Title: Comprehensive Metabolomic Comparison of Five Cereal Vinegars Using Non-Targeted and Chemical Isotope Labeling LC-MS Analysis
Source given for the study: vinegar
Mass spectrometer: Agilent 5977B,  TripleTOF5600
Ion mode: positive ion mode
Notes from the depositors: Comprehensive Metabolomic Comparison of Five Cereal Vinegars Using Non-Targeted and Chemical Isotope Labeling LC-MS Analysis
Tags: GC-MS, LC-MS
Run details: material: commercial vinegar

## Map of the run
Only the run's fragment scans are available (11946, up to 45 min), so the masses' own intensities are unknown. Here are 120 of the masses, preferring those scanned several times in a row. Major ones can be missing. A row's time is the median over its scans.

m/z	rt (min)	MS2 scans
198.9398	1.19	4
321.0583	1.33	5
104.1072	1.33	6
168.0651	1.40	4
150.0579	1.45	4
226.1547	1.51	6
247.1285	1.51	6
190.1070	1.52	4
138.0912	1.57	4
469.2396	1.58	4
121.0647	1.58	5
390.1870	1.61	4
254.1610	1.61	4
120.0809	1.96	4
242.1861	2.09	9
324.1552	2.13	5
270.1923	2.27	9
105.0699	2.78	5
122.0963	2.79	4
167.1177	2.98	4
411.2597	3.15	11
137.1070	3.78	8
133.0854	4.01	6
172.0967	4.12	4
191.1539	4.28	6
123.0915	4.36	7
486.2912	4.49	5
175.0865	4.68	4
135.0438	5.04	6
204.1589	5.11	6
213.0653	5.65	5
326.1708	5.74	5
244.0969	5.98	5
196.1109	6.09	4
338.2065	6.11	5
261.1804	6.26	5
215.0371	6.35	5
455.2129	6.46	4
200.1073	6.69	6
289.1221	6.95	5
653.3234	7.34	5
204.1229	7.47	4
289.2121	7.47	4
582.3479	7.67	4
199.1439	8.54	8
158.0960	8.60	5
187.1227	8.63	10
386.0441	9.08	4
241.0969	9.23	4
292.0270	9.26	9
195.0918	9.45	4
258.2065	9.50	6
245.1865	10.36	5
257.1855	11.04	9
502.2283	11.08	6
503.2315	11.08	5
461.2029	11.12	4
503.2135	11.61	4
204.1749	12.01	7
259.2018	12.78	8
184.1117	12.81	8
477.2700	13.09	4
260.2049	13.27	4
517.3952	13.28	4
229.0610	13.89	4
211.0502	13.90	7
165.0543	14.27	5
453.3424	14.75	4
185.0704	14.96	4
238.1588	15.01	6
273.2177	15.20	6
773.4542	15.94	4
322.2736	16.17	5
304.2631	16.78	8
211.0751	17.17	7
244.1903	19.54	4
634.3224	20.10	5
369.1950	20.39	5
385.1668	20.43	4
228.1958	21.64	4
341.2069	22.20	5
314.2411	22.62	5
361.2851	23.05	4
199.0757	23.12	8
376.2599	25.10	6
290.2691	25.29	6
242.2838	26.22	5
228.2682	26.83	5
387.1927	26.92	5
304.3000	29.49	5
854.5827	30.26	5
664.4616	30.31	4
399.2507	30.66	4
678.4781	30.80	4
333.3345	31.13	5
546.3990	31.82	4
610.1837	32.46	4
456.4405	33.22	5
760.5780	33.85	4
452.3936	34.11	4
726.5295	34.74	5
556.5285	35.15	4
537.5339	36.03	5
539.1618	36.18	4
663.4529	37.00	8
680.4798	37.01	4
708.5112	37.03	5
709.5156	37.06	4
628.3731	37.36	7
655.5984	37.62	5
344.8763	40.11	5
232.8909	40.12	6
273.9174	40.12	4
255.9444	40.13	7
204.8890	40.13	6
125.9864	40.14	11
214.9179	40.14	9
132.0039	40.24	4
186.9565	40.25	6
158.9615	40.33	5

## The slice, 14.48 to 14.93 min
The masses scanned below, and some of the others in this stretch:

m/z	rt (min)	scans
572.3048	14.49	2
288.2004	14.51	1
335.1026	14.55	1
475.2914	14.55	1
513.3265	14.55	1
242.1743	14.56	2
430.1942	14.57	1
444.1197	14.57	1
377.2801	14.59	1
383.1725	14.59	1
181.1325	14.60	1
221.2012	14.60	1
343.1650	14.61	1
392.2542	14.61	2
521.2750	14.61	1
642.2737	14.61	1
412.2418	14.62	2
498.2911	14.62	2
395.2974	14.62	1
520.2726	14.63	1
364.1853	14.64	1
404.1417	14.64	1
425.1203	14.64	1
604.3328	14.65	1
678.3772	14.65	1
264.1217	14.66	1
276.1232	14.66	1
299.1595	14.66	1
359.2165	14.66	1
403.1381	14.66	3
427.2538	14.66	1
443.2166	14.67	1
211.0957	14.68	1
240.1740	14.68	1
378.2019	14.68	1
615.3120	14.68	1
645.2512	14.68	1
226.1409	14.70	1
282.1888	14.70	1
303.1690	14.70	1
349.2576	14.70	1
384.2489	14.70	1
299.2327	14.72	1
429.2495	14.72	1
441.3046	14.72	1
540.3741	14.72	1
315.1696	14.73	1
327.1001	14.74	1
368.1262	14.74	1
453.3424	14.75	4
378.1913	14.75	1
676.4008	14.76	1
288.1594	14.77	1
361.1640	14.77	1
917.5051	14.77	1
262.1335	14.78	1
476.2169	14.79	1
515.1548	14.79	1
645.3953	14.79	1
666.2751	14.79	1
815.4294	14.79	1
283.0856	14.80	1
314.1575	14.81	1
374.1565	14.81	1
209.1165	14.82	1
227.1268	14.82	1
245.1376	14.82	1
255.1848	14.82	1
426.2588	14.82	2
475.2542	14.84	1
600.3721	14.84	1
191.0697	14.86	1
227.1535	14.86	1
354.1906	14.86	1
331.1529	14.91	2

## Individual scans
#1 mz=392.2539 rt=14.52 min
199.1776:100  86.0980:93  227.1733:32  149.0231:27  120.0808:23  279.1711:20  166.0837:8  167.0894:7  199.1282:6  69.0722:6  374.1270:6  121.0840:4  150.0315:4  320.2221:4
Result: Composition C21H34N3O4+; not identified further. A better scan would help confirm this. Some main peaks are unassigned, so the spectrum may be mixed.

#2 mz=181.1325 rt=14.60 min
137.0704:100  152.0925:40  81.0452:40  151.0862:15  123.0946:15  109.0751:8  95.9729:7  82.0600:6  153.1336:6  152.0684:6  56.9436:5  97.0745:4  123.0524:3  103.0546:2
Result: Ion formula probably C10H17N2O+. The call may need more than this one scan. Estimated probability 0.58.
Peak formulas, by exact mass:
81.0452 = C4H5N2+ (loss of C6H12O)
137.0704 = C7H9N2O+ (loss of C3H8)
151.0862 = C8H11N2O+ (loss of C2H6)

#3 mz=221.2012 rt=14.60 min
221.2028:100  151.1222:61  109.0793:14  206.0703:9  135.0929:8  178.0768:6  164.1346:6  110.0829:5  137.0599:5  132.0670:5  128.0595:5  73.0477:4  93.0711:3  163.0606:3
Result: Ion formula probably C14H25N2+. Estimated probability 0.69.
Chance of each structure for C14H24N2 [M+H]+:
Antioxidant 22, CCC(C)Nc1ccc(NC(C)CC)cc1 (0.17)
not listed (0.83)
Peak formulas, by exact mass:
93.0711 = C7H9+ (loss of C7H16N2)
135.0929 = C8H11N2+ (loss of C6H14)
151.1222 = C9H15N2+ (loss of C5H10)
221.2028 = C14H25N2+ (precursor)

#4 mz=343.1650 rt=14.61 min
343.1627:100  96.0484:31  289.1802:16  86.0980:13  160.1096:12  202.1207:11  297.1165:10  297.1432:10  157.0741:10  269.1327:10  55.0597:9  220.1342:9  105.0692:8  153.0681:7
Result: No confident match or formula.

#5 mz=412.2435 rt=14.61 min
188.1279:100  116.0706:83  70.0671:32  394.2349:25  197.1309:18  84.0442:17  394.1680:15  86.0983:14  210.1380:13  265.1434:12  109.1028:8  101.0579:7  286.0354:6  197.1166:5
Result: Ion C20H34N3O6+, likely [M+H]+ of C20H33N3O6; structure open. Estimated probability 0.75.
Peak formulas, by exact mass:
84.0442 = C4H6NO+
116.0706 = C5H10NO2+
188.1279 = C9H18NO3+
210.1380 = C11H18N2O2+•
265.1434 = C15H21O4+ (loss of C5H13N3O2)
394.2349 = C20H32N3O5+ (loss of H2O)

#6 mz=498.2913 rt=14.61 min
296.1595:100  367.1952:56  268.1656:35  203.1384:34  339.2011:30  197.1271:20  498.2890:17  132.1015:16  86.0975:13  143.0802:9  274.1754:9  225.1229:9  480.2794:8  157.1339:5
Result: Ion C23H40N5O7+, likely [M+H]+ of C23H39N5O7; structure open. Estimated probability 0.93. Likely class: Polypeptides.
Peak formulas, by exact mass:
86.0975 = C5H12N+
132.1015 = C6H14NO2+
157.1339 = C8H17N2O+
197.1271 = C8H15N5O+•
225.1229 = C11H17N2O3+
268.1656 = C13H22N3O3+
274.1754 = C12H24N3O4+
296.1595 = C14H22N3O4+
480.2794 = C23H38N5O6+ (loss of H2O)
498.2890 = C23H40N5O7+ (precursor)

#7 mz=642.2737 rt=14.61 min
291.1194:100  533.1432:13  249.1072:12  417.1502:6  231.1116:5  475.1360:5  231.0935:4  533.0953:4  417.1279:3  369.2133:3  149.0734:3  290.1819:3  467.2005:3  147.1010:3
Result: Ion formula probably C30H44NO14+. Estimated probability 0.74.
Peak formulas, by exact mass:
291.1194 = C23H15+

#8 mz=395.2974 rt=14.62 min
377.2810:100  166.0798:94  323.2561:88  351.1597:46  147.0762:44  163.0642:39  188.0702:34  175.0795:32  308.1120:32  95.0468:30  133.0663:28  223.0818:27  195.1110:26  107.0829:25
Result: Small ions: 147.0762 C5H11N2O3+.

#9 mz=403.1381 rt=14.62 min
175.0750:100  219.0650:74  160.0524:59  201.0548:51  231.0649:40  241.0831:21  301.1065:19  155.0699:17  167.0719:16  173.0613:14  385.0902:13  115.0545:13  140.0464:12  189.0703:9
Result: Ion C21H23O8+, likely [M+H]+ of C21H22O8; structure open. Estimated probability 0.93.
Peak formulas, by exact mass:
115.0545 = C9H7+
140.0464 = C7H8O3+•
155.0699 = C8H11O3+
160.0524 = C10H8O2+•
167.0719 = C9H11O3+
173.0613 = C11H9O2+
175.0750 = C11H11O2+
189.0703 = C15H9+
201.0548 = C12H9O3+
219.0650 = C12H11O4+ (loss of C9H12O4)
231.0649 = C13H11O4+ (loss of C8H12O4)
301.1065 = C17H17O5+ (loss of C4H6O3)

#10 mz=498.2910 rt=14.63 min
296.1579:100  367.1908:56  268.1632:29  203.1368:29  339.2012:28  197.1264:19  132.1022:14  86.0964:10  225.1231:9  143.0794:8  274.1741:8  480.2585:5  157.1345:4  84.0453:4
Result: Ion C23H40N5O7+, likely [M+H]+ of C23H39N5O7; structure open. Estimated probability 0.93.
Peak formulas, by exact mass:
86.0964 = C5H12N+
132.1022 = C6H14NO2+
157.1345 = C8H17N2O+
197.1264 = C8H15N5O+•
225.1231 = C11H17N2O3+
268.1632 = C8H22N5O5+
296.1579 = C9H22N5O6+
367.1908 = C21H25N3O3+•

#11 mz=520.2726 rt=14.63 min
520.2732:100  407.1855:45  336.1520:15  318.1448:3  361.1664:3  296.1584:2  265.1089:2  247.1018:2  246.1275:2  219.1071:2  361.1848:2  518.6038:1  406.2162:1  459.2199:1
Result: Comes out with scan 6, and together they fit one molecule, C23H39N5O7, as [M+H]+ there and [M+Na]+ here. That would make the ion C23H39N5NaO7+.
Peak formulas, by exact mass:
219.1071 = C5H16N4NaO4+
247.1018 = C6H16N4NaO5+
361.1664 = C20H25O6+
520.2732 = C23H39N5NaO7+ (precursor)

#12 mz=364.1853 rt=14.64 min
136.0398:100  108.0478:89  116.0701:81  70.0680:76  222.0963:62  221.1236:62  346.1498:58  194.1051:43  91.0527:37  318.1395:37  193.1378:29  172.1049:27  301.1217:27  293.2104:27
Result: Small ions: 116.0701 C5H10NO2+.

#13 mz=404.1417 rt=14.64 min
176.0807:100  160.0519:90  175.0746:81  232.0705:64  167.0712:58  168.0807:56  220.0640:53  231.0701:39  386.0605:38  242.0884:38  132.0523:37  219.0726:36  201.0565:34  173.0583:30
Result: Candidate ion formulas, none certain: C20H20F2N3O4+, score 0.90. Top candidate: [M+H]+ of C20H19F2N3O4. Under C20H20F2N3O4+: peaks explained: 219.0726 C12H9F2N2+, 168.0807 C12H10N+.

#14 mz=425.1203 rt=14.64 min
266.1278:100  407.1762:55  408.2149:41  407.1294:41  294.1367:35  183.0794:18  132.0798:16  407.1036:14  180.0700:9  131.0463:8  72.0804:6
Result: Composition C21H22NaO8+; not identified further. This ion alone may not settle the call.

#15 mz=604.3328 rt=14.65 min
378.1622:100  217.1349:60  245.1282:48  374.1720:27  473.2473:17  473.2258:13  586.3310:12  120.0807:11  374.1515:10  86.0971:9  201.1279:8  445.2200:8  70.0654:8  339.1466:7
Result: Ion formula probably C30H46N5O8+. Estimated probability 0.79.
Chance of each structure for C30H45N5O8 [M+H]+:
CC(C)CC(NC(=O)C(NC(=O)C(CCC(=O)O)NC(=O)C(Cc1ccccc1)NC(=O)C1CCCN1)C(C)C)C(=O)O (in silico) (0.08)
CC(C)CC(N)C(=O)N1CCCC1C(=O)NC(CC(=O)O)C(=O)NC(CC(C)C)C(=O)NC(Cc1ccccc1)C(=O)O (0.06)
CC(C)CC(NC(=O)C1CCCN1C(=O)C(N)CCC(=O)O)C(=O)NC(Cc1ccccc1)C(=O)NC(C(=O)O)C(C)C (0.05)
CC(C)CC(NC(=O)C(Cc1ccccc1)NC(=O)C1CCCN1C(=O)C(N)C(C)C)C(=O)NC(CCC(=O)O)C(=O)O (0.03)
not listed (0.78)
Peak formulas, by exact mass:
70.0654 = C4H8N+
86.0971 = C5H12N+
120.0807 = C8H10N+
201.1279 = C14H17O+
217.1349 = C13H17N2O+
245.1282 = C14H17N2O2+
374.1720 = C19H24N3O5+
378.1622 = C13H24N5O8+
445.2200 = C25H33O7+ (loss of C5H13N5O)
473.2258 = C23H31N5O6+•
473.2473 = C29H33N2O4+

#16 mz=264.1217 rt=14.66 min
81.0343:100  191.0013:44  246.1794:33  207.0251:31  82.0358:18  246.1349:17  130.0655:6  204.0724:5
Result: Small ions: 130.0655 C9H8N+, 81.0343 C5H5O+.

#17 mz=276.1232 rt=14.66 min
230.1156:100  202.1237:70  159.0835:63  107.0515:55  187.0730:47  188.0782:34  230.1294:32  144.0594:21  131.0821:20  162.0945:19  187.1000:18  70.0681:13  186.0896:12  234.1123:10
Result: Ion C15H18NO4+, likely [M+H]+ of C15H17NO4; structure open.

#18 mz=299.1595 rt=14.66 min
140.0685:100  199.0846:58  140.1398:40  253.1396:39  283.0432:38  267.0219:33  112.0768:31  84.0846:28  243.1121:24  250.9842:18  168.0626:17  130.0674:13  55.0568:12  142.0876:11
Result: Small ions: 142.0876 C7H12NO2+, 112.0768 C6H10NO+.

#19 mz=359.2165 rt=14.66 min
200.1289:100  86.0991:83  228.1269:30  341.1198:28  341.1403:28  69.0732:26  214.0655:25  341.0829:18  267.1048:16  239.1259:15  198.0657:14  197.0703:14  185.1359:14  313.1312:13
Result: Ion formula probably C17H31N2O6+. Some main peaks are unassigned, so the spectrum may be mixed.

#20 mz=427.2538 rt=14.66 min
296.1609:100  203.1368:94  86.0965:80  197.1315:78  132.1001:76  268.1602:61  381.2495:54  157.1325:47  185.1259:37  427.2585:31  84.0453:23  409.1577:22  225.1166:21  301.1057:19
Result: Composition C20H35N4O6+; not identified further. Estimated probability 1.00. Likely class: Polypeptides.
Peak formulas, by exact mass:
84.0453 = C4H6NO+
86.0965 = C5H12N+
197.1315 = C15H17+
225.1166 = C15H15NO+•
296.1609 = C14H22N3O4+ (loss of C6H13NO2)
381.2495 = C19H33N4O4+ (loss of CH2O2)
427.2585 = C20H35N4O6+ (precursor)

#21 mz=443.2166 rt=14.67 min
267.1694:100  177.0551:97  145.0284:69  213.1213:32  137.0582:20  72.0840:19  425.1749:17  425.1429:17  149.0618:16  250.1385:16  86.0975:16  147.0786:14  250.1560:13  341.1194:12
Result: Small ions: 86.0975 C5H12N+. Often a marker: 86.0975 (leucine or isoleucine immonium); isomers are possible.

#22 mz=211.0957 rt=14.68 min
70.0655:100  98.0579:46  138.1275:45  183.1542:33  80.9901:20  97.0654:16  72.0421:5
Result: Small ions: 70.0655 C4H8N+. Often a marker: 70.0655 (proline immonium); isomers are possible.

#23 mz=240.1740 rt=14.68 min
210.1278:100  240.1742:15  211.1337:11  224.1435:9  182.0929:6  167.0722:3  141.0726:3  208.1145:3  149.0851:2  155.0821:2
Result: Ion C17H22N+, likely [M+H]+ of C17H21N; structure open. Estimated probability 0.81.
Peak formulas, by exact mass:
210.1278 = C15H16N+ (loss of C2H6)
224.1435 = C16H18N+ (loss of CH4)
240.1742 = C17H22N+ (precursor)

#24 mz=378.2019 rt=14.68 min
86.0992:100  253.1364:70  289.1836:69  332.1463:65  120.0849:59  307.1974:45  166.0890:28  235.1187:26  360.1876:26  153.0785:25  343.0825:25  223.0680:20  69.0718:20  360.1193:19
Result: Ion formula probably C19H28N3O5+.

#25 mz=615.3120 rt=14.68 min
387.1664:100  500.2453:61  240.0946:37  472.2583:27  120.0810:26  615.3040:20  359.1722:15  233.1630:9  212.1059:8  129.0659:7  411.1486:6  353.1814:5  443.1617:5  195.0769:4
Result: Ion C30H43N6O8+, likely [M+H]+ of C30H42N6O8; structure open. Estimated probability 0.93. Likely class: Polypeptides.
Peak formulas, by exact mass:
120.0810 = C8H10N+
129.0659 = C5H9N2O2+
240.0946 = C5H14N5O6+
353.1814 = C16H25N4O5+
387.1664 = C19H23N4O5+

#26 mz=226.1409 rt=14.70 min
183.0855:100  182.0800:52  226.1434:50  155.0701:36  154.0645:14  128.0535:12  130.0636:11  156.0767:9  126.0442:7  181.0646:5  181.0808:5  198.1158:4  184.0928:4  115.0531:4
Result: Ion formula probably C15H17N2+. What was isolated is the M+1 isotope of that ion.

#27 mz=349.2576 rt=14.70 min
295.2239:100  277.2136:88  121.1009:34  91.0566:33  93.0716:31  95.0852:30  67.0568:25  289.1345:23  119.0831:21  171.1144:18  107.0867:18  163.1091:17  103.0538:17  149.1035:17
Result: Ion formula probably C18H37O6+.

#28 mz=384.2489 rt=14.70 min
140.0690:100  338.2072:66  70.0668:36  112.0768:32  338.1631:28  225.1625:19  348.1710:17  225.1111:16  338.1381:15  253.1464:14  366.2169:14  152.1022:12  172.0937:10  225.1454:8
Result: Ion formula probably C19H34N3O5+.

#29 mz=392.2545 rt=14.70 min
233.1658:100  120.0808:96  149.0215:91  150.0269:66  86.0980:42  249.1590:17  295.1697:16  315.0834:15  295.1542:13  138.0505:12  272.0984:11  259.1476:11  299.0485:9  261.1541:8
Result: Ion C21H34N3O4+, likely [M+H]+ of C21H33N3O4; structure open. Estimated probability 0.94. Likely class: Polypeptides.
Chance of each structure for C21H33N3O4 [M+H]+:
Phe-Leu-Ile, CCC(C)C(NC(=O)C(CC(C)C)NC(=O)C(N)Cc1ccccc1)C(=O)O (0.04)
Phe-Ile-Leu, CCC(C)C(NC(=O)C(N)Cc1ccccc1)C(=O)NC(CC(C)C)C(=O)O (0.04)
Ile-Phe-Ile, CCC(C)C(N)C(=O)NC(Cc1ccccc1)C(=O)NC(C(=O)O)C(C)CC (0.04)
Leu-Phe-Leu, CC(C)CC(N)C(=O)NC(Cc1ccccc1)C(=O)NC(CC(C)C)C(=O)O (0.04)
not listed (0.84)
Peak formulas, by exact mass:
120.0808 = C8H10N+
233.1658 = C14H21N2O+ (loss of C7H13NO3)
249.1590 = C14H21N2O2+ (loss of C7H13NO2)
259.1476 = C20H19+
295.1542 = C14H21N3O4+•
295.1697 = C20H23O2+

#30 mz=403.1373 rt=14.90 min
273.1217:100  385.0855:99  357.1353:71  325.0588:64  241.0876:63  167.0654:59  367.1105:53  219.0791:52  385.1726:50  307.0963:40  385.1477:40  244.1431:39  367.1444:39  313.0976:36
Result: Mass differences fit CH2O2 to 357.1353, C6H10O5 to 241.0876.

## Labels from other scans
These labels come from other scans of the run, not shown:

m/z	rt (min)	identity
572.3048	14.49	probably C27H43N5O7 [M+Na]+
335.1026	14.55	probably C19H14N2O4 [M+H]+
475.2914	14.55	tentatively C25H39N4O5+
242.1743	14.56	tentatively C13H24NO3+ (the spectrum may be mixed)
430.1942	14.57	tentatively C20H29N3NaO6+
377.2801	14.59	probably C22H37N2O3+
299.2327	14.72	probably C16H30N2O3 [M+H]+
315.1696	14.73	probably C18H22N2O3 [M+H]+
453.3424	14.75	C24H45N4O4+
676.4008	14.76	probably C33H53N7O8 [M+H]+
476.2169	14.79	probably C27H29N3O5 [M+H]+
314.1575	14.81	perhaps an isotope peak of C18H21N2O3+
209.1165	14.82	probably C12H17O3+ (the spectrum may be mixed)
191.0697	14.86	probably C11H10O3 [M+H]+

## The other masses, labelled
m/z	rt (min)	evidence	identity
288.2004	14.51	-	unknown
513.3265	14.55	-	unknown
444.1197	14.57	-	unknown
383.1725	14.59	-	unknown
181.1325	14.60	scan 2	tentatively C10H17N2O+
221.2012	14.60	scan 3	tentatively C14H25N2+
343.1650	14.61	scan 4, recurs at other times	unknown (perhaps background, or a peak's tail)
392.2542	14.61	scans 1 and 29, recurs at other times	probably C21H33N3O4 [M+H]+ (perhaps background, or a peak's tail)
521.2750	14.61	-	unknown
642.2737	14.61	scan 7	tentatively C30H44NO14+
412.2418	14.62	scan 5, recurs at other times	probably C20H33N3O6 [M+H]+ (perhaps background, or a peak's tail)
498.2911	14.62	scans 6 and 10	probably C23H39N5O7 [M+H]+
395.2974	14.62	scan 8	unknown
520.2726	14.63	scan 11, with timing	probably [M+Na]+ of the molecule that gives 498.2911 (C23H39N5O7)
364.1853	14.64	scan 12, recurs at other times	unknown (perhaps background, or a peak's tail)
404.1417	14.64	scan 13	unknown
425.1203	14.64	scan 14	probably C21H22NaO8+
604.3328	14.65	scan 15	tentatively C30H46N5O8+
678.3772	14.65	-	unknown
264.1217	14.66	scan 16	unknown
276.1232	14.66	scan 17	probably C15H17NO4 [M+H]+
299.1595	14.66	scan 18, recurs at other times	unknown (perhaps background, or a peak's tail)
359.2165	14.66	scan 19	tentatively C17H31N2O6+ (the spectrum may be mixed)
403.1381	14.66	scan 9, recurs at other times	probably C21H22O8 [M+H]+ (perhaps background, or a peak's tail)
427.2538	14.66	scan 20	C20H35N4O6+
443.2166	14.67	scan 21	unknown
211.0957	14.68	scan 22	unknown
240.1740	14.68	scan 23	probably C17H21N [M+H]+
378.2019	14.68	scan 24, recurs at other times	tentatively C19H28N3O5+ (perhaps background, or a peak's tail)
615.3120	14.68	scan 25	probably C30H42N6O8 [M+H]+
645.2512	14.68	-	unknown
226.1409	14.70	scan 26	perhaps an isotope peak of C15H17N2+
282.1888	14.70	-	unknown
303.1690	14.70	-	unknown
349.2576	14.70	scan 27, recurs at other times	tentatively C18H37O6+ (perhaps background, or a peak's tail)
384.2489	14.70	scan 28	tentatively C19H34N3O5+
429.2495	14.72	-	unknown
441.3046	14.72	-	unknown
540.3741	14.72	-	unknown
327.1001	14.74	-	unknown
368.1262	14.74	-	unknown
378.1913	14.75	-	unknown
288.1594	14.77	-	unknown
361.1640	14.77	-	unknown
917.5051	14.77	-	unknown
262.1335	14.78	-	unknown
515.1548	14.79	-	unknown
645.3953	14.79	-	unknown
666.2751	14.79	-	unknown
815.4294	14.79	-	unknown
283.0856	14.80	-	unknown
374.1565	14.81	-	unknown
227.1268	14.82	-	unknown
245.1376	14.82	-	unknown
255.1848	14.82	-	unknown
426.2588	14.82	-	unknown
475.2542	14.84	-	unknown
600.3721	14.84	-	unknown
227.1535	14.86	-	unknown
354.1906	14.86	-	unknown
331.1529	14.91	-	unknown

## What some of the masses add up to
- At 14.62 min, 2 masses probably come from one molecule, C23H39N5O7: 498.2911 [M+H]+ and 520.2726 [M+Na]+.